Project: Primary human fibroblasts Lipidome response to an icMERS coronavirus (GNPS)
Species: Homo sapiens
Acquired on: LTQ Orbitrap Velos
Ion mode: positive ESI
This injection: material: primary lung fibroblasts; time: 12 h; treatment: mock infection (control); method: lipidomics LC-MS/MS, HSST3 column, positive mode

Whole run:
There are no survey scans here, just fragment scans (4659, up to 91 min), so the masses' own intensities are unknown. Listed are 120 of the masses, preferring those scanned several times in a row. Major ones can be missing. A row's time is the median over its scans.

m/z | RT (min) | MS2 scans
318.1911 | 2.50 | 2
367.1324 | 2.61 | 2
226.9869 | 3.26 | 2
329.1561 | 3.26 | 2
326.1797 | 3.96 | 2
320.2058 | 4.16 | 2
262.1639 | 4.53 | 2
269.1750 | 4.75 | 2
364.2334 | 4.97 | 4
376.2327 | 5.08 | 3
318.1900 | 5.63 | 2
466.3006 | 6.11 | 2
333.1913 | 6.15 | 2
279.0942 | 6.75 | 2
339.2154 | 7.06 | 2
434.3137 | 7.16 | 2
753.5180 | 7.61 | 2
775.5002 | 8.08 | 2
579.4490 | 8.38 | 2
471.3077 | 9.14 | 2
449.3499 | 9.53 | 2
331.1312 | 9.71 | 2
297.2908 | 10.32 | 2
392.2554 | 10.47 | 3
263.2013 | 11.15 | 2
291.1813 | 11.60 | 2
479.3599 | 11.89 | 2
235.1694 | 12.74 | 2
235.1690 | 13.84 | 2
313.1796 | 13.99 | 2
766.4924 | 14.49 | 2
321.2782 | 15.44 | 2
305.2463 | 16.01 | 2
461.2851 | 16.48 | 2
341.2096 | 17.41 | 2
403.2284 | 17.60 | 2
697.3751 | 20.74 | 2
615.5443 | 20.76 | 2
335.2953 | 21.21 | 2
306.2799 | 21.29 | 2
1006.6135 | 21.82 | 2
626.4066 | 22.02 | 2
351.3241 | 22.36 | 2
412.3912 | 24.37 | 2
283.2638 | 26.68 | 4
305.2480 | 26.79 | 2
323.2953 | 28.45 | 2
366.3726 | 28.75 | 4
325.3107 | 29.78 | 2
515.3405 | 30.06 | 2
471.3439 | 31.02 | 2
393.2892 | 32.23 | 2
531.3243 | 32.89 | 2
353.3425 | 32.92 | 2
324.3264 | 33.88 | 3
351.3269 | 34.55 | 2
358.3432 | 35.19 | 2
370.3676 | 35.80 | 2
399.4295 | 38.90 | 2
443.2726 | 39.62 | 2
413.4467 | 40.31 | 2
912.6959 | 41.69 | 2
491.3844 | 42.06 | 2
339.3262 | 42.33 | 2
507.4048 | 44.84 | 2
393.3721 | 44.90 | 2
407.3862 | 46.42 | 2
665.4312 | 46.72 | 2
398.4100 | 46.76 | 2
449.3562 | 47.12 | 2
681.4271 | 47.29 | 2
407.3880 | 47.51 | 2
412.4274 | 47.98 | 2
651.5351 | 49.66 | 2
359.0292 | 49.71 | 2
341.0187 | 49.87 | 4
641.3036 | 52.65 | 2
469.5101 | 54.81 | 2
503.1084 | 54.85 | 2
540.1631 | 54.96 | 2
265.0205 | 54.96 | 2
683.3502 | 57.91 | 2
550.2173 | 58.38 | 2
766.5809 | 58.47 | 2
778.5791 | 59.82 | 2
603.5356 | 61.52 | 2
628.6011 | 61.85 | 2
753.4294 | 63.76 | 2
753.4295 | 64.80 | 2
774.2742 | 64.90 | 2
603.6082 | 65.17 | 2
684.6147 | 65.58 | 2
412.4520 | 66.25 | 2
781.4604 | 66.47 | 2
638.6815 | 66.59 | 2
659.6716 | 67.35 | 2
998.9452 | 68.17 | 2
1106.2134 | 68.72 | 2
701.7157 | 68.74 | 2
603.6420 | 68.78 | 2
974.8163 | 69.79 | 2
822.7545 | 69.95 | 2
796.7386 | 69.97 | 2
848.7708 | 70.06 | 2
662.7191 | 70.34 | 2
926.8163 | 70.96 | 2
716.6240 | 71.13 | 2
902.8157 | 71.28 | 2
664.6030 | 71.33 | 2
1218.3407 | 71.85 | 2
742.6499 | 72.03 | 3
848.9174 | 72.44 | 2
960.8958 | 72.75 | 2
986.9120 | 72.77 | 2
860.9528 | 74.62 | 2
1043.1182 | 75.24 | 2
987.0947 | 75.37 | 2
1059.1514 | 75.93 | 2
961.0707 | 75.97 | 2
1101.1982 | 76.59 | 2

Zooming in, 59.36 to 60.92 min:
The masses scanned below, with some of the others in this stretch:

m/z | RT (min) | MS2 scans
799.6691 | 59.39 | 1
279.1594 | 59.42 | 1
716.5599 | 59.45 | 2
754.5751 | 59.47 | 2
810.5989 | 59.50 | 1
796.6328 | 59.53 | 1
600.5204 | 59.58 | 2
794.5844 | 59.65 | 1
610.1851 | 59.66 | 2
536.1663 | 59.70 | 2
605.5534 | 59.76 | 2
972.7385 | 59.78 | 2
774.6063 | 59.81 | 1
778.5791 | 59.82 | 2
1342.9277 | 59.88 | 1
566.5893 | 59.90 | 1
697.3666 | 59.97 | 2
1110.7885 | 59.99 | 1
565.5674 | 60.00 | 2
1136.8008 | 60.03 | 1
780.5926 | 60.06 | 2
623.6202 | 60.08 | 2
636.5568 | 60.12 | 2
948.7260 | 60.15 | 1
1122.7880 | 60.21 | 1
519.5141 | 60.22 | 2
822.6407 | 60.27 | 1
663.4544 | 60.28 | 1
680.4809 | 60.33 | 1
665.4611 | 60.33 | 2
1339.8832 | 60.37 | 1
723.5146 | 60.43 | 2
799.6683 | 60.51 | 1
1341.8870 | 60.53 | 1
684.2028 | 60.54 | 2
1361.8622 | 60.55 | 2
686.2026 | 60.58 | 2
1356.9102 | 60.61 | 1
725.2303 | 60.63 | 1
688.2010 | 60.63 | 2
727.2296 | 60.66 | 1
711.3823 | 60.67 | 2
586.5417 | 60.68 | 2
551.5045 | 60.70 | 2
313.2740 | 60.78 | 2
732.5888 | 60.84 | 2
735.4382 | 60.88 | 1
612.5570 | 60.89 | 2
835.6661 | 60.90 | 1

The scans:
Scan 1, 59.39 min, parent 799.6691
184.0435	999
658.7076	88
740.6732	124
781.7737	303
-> C46H92N2O6P+; most likely C46H91N2O6P as [M+H]+. No structure assigned. This scan alone may not settle the call. Estimated probability 0.83.

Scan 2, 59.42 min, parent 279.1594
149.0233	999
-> Tentatively Dibutyl phthalate, CCCCOC(=O)c1ccccc1C(=O)OCCCC or a related isomer (C16H22O4, [M+H]+). Estimated probability 0.52.
Assigned peaks: 149.0233 C8H5O3+

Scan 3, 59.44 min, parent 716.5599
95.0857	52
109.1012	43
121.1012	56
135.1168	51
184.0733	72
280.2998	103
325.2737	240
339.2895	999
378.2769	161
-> C40H79NO7P+; most likely C40H78NO7P as [M+H]+. No structure assigned. Estimated probability 0.99. Likely class: Glycerophospholipids.
Assigned peaks: 339.2895 C21H39O3+; 325.2737 C20H37O3+; 280.2998 C19H38N+; 184.0733 C5H15NO4P+; 135.1168 C10H15+; 121.1012 C9H13+; 109.1012 C8H13+; 95.0857 C7H11+

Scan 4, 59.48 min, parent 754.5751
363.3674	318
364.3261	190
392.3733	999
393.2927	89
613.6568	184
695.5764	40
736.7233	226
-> Composition C43H81NO7P+; not identified further. This scan alone may not settle the call. Much of the strong signal is not assigned to this ion.

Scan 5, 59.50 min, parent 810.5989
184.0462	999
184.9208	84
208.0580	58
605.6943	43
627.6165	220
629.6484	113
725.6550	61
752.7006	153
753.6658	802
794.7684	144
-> Ion formula probably C46H85NO8P+.

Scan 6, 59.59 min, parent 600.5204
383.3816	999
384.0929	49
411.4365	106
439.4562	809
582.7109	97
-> Composition C35H70NO6+; not identified further. This scan alone may not settle the call. Much of the strong signal is not assigned to this ion.

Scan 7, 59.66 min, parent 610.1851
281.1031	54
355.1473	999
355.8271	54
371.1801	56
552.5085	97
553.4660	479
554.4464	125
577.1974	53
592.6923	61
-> Reads as siloxane background ion. This scan alone may not settle the call. Estimated probability 0.93.

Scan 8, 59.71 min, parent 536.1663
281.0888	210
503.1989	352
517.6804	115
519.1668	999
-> Reads as siloxane background ion. This scan alone may not settle the call. Estimated probability 0.93.

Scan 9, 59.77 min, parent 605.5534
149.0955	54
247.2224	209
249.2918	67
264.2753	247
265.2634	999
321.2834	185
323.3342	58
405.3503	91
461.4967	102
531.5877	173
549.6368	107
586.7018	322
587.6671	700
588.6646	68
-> Ion formula probably C39H73O4+. This scan alone may not settle the call.

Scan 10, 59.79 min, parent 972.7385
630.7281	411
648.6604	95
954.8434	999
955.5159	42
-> Composition C54H102NO13+; not identified further. This scan alone may not settle the call. Much of the strong signal is not assigned to this ion.

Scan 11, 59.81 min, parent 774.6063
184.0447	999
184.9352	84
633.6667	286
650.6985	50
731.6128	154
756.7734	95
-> Ion formula probably C43H85NO8P+. This scan alone may not settle the call.

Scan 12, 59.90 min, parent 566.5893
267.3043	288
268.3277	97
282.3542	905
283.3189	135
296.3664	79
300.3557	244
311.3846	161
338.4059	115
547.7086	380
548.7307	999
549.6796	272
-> Composition C37H76NO2+; not identified further. This scan alone may not settle the call.

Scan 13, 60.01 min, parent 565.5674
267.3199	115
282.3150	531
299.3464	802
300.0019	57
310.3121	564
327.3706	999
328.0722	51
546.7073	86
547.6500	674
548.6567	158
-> Ion formula probably C36H73N2O2+.

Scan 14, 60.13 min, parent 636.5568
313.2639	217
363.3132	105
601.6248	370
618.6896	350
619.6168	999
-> Reads as inorganic or metal-containing ion. Estimated probability 0.80.

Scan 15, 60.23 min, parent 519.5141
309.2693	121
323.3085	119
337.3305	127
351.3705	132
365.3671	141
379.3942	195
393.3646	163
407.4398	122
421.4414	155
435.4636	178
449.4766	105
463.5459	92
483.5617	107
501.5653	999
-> Ion formula probably C35H67O2+. This scan alone may not settle the call. Much of the strong signal is not assigned to this ion.

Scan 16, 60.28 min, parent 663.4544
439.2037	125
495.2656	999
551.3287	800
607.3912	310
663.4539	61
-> [M+H]+ of C42H63O4P; probably Tris(2,4-di-tert-butylphenyl)phosphate, CC(C)(C)c1ccc(OP(=O)(Oc2ccc(C(C)(C)C)cc2C(C)(C)C)Oc2ccc(C(C)(C)C)cc2C(C)(C)C)c(C(C)(C)C)c1 or a near isomer. Estimated probability 0.75. Likely class: Organic phosphoric acids and derivatives.
Candidates for C42H63O4P [M+H]+, with the chance of each: Tris(2,4-di-tert-butylphenyl)phosphate, CC(C)(C)c1ccc(OP(=O)(Oc2ccc(C(C)(C)C)cc2C(C)(C)C)Oc2ccc(C(C)(C)C)cc2C(C)(C)C)c(C(C)(C)C)c1 0.40; tris(3,5-ditert-butylphenyl) phosphate, CC(C)(C)c1cc(OP(=O)(Oc2cc(C(C)(C)C)cc(C(C)(C)C)c2)Oc2cc(C(C)(C)C)cc(C(C)(C)C)c2)cc(C(C)(C)C)c1 0.04; something else 0.56
Assigned peaks: 663.4539 C42H64O4P+ precursor; 607.3912 C38H56O4P+; 551.3287 C34H48O4P+; 495.2656 C30H40O4P+; 439.2037 C26H32O4P+

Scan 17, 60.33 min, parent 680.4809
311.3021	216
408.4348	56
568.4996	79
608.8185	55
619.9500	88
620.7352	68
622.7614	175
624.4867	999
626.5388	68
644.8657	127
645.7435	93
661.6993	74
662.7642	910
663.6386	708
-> Ion formula probably C42H67NO4P+. Another ion of the same compound would help confirm this.

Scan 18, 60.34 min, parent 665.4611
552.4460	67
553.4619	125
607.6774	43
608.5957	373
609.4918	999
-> Composition C42H64O4P+; not identified further. The selected precursor is its M+2 isotope peak.

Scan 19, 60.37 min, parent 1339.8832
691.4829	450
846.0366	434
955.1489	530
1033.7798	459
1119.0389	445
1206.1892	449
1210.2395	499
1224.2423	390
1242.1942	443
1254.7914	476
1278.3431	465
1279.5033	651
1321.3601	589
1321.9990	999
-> Ion formula probably C68H127N2O23+. Another ion of the same compound would help confirm this. Much of the strong signal is not assigned to this ion.

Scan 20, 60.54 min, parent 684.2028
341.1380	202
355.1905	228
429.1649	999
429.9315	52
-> Reads as siloxane background ion. This scan alone may not settle the call. Estimated probability 0.93.

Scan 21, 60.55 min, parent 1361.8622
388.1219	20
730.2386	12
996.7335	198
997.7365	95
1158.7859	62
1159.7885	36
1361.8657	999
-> C68H126N2NaO23+; most likely C68H126N2O23 as [M+Na]+. No structure assigned. Estimated probability 0.85.
Candidates for C68H126N2O23 [M+Na]+, with the chance of each: Gb4Cer d18:1/24:0, CCCCCCCCCCCCCC=CC(O)C(COC1OC(CO)C(OC2OC(CO)C(OC3OC(CO)C(O)C(OC4OC(CO)C(O)C(O)C4NC(C)=O)C3O)C(O)C2O)C(O)C1O)NC(=O)CCCCCCCCCCCCCCCCCCCCCCC 0.12; something else 0.88
Assigned peaks: 1361.8657 C68H126N2NaO23+ precursor; 1158.7859 C60H113NNaO18+

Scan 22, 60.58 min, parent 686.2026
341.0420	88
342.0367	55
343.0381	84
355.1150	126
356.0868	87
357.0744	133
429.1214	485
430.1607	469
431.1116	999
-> Reads as siloxane background ion. This scan alone may not settle the call. Estimated probability 0.93.

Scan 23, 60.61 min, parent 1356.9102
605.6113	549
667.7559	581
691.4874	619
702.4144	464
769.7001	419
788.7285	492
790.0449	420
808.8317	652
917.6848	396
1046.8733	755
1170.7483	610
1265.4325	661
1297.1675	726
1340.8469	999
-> Appears at about the same time as scan 21, and the two masses fit one molecule, C68H126N2O23, as [M+Na]+ there and [M+NH4]+ here. The ion is then C68H130N3O23+.

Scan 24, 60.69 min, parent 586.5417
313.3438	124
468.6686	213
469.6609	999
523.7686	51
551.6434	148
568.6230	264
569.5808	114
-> Ion formula probably C35H72NO5+. This scan alone may not settle the call. Much of the strong signal is not assigned to this ion.

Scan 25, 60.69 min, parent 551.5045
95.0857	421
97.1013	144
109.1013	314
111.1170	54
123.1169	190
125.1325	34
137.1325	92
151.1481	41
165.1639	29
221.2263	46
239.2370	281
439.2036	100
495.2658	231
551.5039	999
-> Composition C35H67O4+; not identified further. Estimated probability 1.00. Likely class: Glycerolipids.
Assigned peaks: 551.5039 C35H67O4+ precursor; 239.2370 C16H31O+; 221.2263 C16H29+; 165.1639 C12H21+; 151.1481 C11H19+; 137.1325 C10H17+; 125.1325 C9H17+; 123.1169 C9H15+; 111.1170 C8H15+; 109.1013 C8H13+; 97.1013 C7H13+; 95.0857 C7H11+

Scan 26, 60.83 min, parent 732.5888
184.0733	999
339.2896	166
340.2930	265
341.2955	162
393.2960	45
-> Level 3: PC O-33:1 | C41H82NO7P | [M+H]+.
Assigned peaks: 339.2896 C21H39O3+; 184.0733 C5H15NO4P+

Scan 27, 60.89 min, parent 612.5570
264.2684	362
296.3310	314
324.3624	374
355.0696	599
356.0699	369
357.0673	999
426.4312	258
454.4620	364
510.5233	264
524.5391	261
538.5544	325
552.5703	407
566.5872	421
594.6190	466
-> Ion formula probably C37H74NO5+. This scan alone may not settle the call. Estimated probability 0.73.
Assigned peaks: 538.5544 C35H72NO2+; 524.5391 C34H70NO2+; 510.5233 C33H68NO2+; 454.4620 C29H60NO2+; 426.4312 C27H56NO2+; 324.3624 C22H46N+; 296.3310 C20H42N+; 264.2684 C18H34N+

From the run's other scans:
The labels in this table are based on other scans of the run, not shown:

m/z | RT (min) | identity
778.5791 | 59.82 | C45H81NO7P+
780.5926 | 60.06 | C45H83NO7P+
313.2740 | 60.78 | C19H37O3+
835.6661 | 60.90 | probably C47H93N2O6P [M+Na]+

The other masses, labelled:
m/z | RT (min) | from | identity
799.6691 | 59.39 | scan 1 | probably C46H91N2O6P [M+H]+
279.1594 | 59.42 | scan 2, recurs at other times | tentatively Dibutyl phthalate or an isomer, C16H22O4 [M+H]+, usually a lab contaminant (perhaps background, or a peak's tail)
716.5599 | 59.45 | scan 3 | probably C40H78NO7P [M+H]+
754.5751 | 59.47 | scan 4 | probably C43H81NO7P+ (the spectrum may be mixed)
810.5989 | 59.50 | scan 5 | tentatively C46H85NO8P+
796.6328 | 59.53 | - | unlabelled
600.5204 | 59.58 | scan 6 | probably C35H70NO6+ (the spectrum may be mixed)
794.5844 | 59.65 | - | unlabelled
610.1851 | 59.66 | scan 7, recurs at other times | probably a siloxane background ion (perhaps background, or a peak's tail)
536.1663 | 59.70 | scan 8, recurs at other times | probably a siloxane background ion (perhaps background, or a peak's tail)
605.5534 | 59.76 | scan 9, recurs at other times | tentatively C39H73O4+ (perhaps background, or a peak's tail)
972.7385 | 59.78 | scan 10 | probably C54H102NO13+ (the spectrum may be mixed)
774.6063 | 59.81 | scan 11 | tentatively C43H85NO8P+
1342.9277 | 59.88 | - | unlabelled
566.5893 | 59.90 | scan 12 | probably C37H76NO2+
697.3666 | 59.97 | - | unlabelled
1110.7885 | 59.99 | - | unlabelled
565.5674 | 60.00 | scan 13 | tentatively C36H73N2O2+
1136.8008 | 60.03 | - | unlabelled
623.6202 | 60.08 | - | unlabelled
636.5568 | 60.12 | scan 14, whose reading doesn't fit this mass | unlabelled
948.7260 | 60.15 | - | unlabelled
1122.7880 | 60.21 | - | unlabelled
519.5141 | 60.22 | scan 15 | tentatively C35H67O2+ (the spectrum may be mixed)
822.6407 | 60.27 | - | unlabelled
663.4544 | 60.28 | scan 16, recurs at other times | likely Tris(2,4-di-tert-butylphenyl)phosphate or an isomer, C42H63O4P [M+H]+, usually a lab contaminant (perhaps background, or a peak's tail)
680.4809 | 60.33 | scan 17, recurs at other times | tentatively C42H67NO4P+ (perhaps background, or a peak's tail)
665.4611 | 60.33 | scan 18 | perhaps an isotope peak of C42H64O4P+
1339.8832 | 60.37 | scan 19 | tentatively C68H127N2O23+ (the spectrum may be mixed)
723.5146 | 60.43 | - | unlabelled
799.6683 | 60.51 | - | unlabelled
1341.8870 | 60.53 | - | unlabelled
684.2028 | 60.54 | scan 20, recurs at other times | probably a siloxane background ion (perhaps background, or a peak's tail)
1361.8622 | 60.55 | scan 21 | probably C68H126N2O23 [M+Na]+
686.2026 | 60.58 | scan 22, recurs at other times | probably a siloxane background ion (perhaps background, or a peak's tail)
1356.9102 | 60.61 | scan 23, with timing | probably [M+NH4]+ of the molecule that gives 1361.8622 (C68H126N2O23)
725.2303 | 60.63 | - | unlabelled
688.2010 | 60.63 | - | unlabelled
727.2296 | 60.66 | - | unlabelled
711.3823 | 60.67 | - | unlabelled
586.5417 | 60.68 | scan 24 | tentatively C35H72NO5+ (the spectrum may be mixed)
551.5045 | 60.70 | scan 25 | C35H67O4+
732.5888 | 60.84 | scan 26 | PC O-33:1, C41H82NO7P [M+H]+
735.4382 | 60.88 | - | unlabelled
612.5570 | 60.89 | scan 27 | tentatively C37H74NO5+

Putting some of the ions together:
- At 60.55 min, 2 masses probably come from one molecule, C68H126N2O23: 1361.8622 [M+Na]+ and 1356.9102 [M+NH4]+.